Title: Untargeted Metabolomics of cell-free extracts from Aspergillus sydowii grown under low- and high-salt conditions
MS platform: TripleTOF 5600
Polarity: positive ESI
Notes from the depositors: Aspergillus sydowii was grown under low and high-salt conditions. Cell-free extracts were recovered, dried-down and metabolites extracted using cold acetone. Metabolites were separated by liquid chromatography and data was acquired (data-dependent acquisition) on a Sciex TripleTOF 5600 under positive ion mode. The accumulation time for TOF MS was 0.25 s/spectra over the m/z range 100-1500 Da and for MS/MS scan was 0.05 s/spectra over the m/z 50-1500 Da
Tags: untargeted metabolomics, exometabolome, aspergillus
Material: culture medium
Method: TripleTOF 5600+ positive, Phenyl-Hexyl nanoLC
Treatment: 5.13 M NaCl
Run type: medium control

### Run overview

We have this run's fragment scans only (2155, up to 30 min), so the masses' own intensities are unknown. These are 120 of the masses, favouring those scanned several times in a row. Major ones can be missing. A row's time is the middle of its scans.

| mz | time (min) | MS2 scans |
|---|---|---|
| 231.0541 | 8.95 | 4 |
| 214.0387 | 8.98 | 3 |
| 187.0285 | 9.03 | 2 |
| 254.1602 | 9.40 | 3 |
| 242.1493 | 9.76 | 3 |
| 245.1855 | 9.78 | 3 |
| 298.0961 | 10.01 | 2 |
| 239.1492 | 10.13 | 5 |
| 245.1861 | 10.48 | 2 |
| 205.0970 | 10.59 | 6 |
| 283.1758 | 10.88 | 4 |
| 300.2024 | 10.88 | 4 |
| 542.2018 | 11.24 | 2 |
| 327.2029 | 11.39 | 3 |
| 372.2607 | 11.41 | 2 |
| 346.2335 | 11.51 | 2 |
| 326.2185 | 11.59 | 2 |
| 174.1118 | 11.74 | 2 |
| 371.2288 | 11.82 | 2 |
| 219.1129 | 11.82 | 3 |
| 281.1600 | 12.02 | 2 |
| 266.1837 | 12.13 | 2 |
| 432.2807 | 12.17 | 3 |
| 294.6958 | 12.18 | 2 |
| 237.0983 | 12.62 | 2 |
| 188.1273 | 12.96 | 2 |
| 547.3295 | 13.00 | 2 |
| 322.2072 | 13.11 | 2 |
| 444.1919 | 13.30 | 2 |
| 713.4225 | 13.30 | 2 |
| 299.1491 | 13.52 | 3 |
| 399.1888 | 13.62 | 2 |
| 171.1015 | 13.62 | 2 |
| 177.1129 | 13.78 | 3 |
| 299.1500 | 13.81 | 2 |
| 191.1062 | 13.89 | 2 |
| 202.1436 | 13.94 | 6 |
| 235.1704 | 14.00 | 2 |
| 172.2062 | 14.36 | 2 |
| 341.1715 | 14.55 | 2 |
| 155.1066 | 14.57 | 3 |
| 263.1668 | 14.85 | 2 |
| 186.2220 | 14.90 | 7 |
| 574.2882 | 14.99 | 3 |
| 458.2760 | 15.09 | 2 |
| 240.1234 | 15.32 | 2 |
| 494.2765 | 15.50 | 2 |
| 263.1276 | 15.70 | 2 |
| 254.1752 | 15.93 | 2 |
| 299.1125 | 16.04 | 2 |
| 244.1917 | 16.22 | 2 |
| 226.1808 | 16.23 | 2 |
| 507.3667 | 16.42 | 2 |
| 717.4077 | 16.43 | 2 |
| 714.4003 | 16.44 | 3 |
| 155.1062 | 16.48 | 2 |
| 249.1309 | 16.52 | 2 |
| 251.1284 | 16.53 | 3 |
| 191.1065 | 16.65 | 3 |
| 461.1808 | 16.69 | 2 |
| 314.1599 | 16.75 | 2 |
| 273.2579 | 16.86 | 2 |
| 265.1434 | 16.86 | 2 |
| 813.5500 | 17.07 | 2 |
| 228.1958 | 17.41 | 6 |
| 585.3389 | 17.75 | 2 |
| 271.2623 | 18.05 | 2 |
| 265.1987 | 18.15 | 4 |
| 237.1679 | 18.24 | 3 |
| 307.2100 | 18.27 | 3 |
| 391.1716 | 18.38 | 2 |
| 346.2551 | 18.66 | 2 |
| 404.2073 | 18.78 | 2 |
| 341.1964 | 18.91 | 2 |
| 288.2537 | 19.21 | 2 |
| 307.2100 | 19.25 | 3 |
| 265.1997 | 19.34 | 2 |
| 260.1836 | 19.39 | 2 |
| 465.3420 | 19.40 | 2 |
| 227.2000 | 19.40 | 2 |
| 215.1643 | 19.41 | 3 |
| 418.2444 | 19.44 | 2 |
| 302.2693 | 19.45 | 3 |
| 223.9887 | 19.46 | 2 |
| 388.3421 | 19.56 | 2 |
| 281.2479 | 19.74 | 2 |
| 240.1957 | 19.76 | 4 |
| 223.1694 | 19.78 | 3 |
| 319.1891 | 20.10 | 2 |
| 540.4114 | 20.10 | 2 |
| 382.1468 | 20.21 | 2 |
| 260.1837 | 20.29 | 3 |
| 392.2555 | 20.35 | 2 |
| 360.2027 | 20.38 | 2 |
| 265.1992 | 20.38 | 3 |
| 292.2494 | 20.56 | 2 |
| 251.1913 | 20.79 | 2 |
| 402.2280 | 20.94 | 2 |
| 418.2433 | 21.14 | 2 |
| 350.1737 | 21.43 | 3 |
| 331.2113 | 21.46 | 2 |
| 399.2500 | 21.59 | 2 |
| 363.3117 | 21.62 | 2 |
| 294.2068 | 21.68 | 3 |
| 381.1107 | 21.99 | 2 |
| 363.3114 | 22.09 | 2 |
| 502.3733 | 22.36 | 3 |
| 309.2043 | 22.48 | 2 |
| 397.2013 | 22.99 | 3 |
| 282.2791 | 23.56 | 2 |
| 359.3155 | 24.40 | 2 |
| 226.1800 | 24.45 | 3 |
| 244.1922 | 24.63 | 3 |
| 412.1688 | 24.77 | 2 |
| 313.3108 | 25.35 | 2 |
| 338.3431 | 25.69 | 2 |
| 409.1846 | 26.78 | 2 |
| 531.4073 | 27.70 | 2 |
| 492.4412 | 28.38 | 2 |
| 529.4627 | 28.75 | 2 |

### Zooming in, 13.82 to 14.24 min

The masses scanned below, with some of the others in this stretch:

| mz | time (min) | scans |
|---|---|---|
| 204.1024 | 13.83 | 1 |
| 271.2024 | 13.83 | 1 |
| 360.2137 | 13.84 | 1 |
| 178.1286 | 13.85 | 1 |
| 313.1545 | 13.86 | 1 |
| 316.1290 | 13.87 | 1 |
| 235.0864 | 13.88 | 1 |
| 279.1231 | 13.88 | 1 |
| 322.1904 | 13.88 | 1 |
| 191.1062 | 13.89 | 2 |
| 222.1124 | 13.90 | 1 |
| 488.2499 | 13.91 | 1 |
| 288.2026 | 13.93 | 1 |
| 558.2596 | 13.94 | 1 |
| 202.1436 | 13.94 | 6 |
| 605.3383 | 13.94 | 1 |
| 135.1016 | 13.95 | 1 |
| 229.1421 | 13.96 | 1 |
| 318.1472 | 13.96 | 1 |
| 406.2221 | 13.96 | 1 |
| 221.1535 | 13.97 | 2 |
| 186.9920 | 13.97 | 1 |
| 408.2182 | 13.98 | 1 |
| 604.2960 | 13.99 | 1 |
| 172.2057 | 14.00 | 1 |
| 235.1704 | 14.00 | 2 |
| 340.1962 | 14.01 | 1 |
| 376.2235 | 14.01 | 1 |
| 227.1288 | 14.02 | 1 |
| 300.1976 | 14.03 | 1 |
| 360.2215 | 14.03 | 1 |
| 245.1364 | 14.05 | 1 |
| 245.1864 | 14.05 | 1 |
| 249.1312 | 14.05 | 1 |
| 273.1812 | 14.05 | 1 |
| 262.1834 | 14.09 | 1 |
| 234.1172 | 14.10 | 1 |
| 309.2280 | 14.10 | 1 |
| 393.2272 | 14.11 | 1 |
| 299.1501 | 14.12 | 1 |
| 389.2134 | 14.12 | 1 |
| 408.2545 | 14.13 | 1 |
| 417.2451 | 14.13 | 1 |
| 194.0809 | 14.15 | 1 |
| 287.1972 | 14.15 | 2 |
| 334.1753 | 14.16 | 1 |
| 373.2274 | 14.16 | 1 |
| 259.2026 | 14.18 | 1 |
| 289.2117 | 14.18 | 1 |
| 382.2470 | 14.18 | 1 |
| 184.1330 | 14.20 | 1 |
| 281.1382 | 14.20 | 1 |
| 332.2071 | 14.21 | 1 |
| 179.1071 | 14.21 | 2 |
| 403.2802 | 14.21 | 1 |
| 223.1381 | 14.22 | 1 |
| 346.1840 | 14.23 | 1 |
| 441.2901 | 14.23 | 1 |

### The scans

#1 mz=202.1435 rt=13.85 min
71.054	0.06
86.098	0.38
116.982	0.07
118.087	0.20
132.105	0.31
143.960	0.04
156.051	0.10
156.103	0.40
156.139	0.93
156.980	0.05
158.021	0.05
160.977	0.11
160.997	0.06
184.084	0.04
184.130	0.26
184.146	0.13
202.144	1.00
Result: C10H20NO3+; most likely C10H19NO3 as [M+H]+. No structure assigned. Likely class: Carboxylic acids and derivatives. A better scan would help confirm this.
Peak formulas, by exact mass: 202.144 = C10H20NO3+ precursor; 156.139 = C9H18NO+; 156.103 = C8H14NO2+; 118.087 = C5H12NO2+; 86.098 = C5H12N+

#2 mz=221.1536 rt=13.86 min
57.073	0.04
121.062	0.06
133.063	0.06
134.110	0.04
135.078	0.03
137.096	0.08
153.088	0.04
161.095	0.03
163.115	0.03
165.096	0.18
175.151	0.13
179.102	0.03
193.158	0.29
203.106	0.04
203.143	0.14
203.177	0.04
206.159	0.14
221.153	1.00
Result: Composition C14H21O2+; not identified further. A better scan would help confirm this.

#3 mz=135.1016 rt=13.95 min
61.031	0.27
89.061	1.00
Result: C6H15O3+; most likely C6H14O3 as [M+H]+. No structure assigned.
Peak formulas, by exact mass: 89.061 = C4H9O2+
Candidates for C6H14O3 [M+H]+, with the chance of each: 2-(2-Ethoxyethoxy)ethanol, CCOCCOCCO (15%); other (85%)

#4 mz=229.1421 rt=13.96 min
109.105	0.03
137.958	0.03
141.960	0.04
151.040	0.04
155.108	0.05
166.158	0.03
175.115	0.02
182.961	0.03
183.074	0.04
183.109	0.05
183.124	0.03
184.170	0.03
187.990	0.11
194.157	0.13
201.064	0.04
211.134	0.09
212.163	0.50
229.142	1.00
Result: Ion formula probably C10H22NaO4+. This ion alone may not settle the call.

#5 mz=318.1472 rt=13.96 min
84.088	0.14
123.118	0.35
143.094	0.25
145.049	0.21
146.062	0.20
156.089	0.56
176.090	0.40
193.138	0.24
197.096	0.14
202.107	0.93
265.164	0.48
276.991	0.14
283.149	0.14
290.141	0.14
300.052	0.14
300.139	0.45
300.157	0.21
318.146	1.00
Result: Mass differences fit H2O to 300.139. Low-mass fragments fit 123.118 C9H15+.

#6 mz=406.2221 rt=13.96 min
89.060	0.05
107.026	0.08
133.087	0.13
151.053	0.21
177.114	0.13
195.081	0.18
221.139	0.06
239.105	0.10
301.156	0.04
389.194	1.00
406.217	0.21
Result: Low-mass fragments fit 89.060 C4H9O2+.

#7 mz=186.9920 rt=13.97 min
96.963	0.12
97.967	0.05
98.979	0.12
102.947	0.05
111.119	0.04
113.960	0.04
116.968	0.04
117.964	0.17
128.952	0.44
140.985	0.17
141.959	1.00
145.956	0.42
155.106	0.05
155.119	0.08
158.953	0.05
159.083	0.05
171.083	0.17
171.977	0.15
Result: Reads as inorganic or metal-containing ion.

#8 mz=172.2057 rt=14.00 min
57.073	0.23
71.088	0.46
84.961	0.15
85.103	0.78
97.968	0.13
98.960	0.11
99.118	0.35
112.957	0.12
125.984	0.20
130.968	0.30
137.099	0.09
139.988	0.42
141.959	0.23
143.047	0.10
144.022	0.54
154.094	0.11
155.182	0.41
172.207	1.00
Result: Composition C11H26N+; not identified further. Some main peaks are unassigned, so the spectrum may be mixed.

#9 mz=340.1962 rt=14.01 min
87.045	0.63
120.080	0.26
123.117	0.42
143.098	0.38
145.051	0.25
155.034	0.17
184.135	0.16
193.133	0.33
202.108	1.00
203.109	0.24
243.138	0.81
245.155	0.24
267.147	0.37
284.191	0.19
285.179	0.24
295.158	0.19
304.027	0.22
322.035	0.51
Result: Low-mass fragments fit 123.117 C9H15+, 87.045 C4H7O2+.

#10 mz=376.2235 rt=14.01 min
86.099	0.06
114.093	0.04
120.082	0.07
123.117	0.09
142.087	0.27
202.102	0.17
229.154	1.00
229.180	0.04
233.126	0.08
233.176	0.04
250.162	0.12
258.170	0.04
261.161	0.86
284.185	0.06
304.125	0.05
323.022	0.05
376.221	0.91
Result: Low-mass fragments fit 123.117 C9H15+, 120.082 C8H10N+. Tentative formulas, best first: C20H30N3O4+ 0.26.

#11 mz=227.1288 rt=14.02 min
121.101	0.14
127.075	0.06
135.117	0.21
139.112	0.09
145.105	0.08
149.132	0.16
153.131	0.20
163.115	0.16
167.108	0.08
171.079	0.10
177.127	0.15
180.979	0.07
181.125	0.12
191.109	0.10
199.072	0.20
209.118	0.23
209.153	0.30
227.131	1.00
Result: Mass differences fit H2O to 209.118, 2 H2O to 191.109, CH2O2 to 181.125, C2H4O2 to 167.108. Low-mass fragments fit 135.117 C10H15+, 121.101 C9H13+.

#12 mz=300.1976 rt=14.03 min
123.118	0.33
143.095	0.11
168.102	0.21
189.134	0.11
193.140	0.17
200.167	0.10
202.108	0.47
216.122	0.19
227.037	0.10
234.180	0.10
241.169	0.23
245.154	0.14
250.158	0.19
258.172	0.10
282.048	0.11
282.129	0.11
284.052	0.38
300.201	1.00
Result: Low-mass fragments fit 123.118 C9H15+.

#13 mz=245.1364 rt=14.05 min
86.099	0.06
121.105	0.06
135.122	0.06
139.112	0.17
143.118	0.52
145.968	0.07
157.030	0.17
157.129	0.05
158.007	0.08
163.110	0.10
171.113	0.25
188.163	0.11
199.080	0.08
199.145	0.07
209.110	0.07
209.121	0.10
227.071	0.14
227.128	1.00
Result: Mass differences fit H2O to 227.128.

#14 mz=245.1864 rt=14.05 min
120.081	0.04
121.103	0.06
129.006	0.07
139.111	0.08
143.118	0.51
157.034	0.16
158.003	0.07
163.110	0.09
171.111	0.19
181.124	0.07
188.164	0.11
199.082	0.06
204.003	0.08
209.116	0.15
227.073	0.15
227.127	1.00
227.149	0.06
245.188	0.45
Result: Ion formula probably C12H25N2O3+.

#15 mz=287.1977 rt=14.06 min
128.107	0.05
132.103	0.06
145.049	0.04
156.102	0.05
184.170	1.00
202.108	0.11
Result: Tentative formulas, best first: C14H27N2O4+ 0.84. Top candidate: [M+H]+ of C14H26N2O4. Assuming C14H27N2O4+: peaks explained: 202.108 C9H16NO4+, 184.170 C11H22NO+, 156.102 C8H14NO2+, 132.103 C6H14NO2+, 128.107 C7H14NO+.

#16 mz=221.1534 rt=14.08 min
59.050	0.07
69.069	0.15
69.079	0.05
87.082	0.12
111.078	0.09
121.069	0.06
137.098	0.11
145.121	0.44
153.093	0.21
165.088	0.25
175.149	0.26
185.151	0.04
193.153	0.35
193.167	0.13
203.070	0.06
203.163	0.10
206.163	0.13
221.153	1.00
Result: C14H21O2+; most likely C14H20O2 as [M+H]+. No structure assigned.

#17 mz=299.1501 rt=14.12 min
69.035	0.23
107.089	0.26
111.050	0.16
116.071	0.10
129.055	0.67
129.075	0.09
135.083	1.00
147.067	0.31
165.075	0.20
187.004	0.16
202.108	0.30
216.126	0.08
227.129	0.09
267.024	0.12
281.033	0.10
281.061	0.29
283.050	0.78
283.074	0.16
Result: Low-mass fragments fit 116.071 C5H10NO2+.

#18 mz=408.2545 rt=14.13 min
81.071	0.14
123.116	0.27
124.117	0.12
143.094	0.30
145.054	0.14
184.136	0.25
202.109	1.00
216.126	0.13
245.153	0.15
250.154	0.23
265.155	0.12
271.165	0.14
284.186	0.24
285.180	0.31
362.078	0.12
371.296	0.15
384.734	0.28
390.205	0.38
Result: Low-mass fragments fit 81.071 C6H9+.

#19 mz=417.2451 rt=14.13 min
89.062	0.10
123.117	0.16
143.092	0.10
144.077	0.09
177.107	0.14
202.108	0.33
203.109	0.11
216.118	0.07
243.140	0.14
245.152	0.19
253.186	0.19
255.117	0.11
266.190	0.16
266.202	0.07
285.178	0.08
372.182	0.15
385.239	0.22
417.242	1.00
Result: Low-mass fragments fit 144.077 C5H10N3O2+, 123.117 C9H15+.

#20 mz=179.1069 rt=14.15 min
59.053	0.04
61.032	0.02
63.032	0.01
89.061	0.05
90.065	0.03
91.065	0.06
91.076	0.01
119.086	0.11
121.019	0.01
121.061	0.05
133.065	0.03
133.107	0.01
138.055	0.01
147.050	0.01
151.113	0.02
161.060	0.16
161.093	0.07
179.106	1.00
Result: C11H15O2+; most likely C11H14O2 as [M+H]+. No structure assigned.

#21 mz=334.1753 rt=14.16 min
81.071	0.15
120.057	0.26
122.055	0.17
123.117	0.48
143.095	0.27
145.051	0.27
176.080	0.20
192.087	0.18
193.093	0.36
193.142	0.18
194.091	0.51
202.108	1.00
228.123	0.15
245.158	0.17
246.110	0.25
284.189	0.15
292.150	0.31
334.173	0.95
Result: Low-mass fragments fit 123.117 C9H15+, 81.071 C6H9+.

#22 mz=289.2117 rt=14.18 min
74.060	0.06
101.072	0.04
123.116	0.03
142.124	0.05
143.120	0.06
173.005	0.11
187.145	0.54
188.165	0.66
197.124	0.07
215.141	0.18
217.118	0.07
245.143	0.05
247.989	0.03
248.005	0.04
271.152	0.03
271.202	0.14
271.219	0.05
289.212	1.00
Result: C14H29N2O4+; most likely C14H28N2O4 as [M+H]+. No structure assigned.
Peak formulas, by exact mass: 289.212 = C14H29N2O4+ precursor; 271.202 = C14H27N2O3+; 217.118 = C9H17N2O4+; 215.141 = C10H19N2O3+; 188.165 = C10H22NO2+; 187.145 = C9H19N2O2+; 142.124 = C8H16NO+; 101.072 = C4H9N2O+; 74.060 = C3H8NO+

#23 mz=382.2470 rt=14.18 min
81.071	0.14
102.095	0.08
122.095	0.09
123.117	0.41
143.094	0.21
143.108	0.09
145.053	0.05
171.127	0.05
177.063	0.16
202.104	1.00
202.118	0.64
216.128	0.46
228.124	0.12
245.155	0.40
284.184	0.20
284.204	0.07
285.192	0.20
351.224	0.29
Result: Low-mass fragments fit 143.108 C8H15O2+, 123.117 C9H15+, 81.071 C6H9+.

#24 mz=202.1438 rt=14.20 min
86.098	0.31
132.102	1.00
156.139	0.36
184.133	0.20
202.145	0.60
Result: Composition C10H20NO3+; not identified further. Likely class: Carboxylic acids and derivatives.
Peak formulas, by exact mass: 202.145 = C10H20NO3+ precursor; 184.133 = C10H18NO2+; 156.139 = C9H18NO+; 132.102 = C6H14NO2+; 86.098 = C5H12N+

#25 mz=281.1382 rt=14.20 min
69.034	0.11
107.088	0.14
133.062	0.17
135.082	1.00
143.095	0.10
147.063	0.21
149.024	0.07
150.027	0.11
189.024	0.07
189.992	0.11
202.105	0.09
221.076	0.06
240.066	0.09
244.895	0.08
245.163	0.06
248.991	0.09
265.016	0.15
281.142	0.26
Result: Ion formula probably C15H21O5+.
Peak formulas, by exact mass: 281.142 = C15H21O5+ precursor; 149.024 = C8H5O3+; 135.082 = C9H11O+; 69.034 = C4H5O+

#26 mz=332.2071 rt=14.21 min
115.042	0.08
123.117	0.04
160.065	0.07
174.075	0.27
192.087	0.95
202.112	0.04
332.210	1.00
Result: Tentative formulas, best first: C16H30NO6+ 0.15.

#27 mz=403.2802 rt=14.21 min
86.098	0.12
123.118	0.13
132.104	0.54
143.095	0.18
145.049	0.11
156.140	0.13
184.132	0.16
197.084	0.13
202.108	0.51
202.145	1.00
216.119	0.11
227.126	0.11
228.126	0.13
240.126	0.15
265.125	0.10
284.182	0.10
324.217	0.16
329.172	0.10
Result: Ion formula probably C20H39N2O6+.
Peak formulas, by exact mass: 324.217 = C18H30NO4+; 227.126 = C7H19N2O6+; 202.145 = C10H20NO3+; 202.108 = C9H16NO4+; 197.084 = C13H11NO+•; 156.140 = C9H18NO+; 123.118 = C9H15+; 86.098 = C5H12N+

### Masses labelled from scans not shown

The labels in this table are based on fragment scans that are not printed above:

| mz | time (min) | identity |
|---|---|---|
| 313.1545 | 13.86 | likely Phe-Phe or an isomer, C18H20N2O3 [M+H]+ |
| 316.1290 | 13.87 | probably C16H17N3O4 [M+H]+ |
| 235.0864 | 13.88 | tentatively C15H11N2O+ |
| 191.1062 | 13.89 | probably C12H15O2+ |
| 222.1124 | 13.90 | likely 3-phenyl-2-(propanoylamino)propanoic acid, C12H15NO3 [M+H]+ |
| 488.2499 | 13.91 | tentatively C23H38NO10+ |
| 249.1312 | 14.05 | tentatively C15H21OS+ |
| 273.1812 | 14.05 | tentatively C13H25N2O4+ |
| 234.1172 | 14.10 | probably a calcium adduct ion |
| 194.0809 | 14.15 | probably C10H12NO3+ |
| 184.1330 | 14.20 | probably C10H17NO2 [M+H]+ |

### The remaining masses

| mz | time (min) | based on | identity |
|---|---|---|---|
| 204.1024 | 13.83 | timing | probably [M+H-H2O]+ of the molecule that gives 222.1124 (likely 3-phenyl-2-(propanoylamino)propanoic acid) |
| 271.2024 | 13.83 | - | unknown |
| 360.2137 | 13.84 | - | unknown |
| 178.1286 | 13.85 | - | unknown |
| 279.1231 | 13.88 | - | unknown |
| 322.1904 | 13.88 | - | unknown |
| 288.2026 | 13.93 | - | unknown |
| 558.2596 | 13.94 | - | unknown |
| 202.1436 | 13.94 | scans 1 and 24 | probably C10H19NO3 [M+H]+ |
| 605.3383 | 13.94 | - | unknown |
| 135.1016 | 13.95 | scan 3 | probably C6H14O3 [M+H]+ |
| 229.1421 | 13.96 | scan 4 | tentatively C10H22NaO4+ |
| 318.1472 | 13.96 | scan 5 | unknown |
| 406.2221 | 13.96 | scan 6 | unknown |
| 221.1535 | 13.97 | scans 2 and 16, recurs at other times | probably C14H20O2 [M+H]+ (perhaps background, or a peak's tail) |
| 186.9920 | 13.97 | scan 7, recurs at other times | probably an inorganic or metal-containing ion (perhaps background, or a peak's tail) |
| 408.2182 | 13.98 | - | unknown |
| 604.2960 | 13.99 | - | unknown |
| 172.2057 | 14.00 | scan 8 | probably C11H26N+ (the spectrum may be mixed) |
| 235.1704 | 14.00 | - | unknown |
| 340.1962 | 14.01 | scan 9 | unknown |
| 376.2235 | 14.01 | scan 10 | unknown |
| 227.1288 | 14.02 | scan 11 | unknown |
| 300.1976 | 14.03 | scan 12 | unknown |
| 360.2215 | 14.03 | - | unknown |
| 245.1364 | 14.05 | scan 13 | unknown |
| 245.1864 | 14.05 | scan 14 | tentatively C12H25N2O3+ |
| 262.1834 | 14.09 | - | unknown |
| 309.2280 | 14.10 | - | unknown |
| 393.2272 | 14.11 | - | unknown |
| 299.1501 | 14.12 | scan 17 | unknown |
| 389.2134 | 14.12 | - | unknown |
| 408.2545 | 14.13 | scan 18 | unknown |
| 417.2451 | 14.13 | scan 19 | unknown |
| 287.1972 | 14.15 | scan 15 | unknown |
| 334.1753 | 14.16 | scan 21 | unknown |
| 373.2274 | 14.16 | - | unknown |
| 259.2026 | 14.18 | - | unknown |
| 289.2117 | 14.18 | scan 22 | probably C14H28N2O4 [M+H]+ |
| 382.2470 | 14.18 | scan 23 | unknown |
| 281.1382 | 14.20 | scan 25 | tentatively C15H21O5+ |
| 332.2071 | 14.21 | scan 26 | unknown |
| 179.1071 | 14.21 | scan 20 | probably C11H14O2 [M+H]+ |
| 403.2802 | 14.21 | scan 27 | tentatively C20H39N2O6+ |
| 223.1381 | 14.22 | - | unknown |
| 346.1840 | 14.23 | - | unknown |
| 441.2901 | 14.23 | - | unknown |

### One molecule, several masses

- At 13.90 min, 2 masses probably come from one molecule, likely 3-phenyl-2-(propanoylamino)propanoic acid (C12H15NO3): 222.1124 [M+H]+ and 204.1024 [M+H-H2O]+.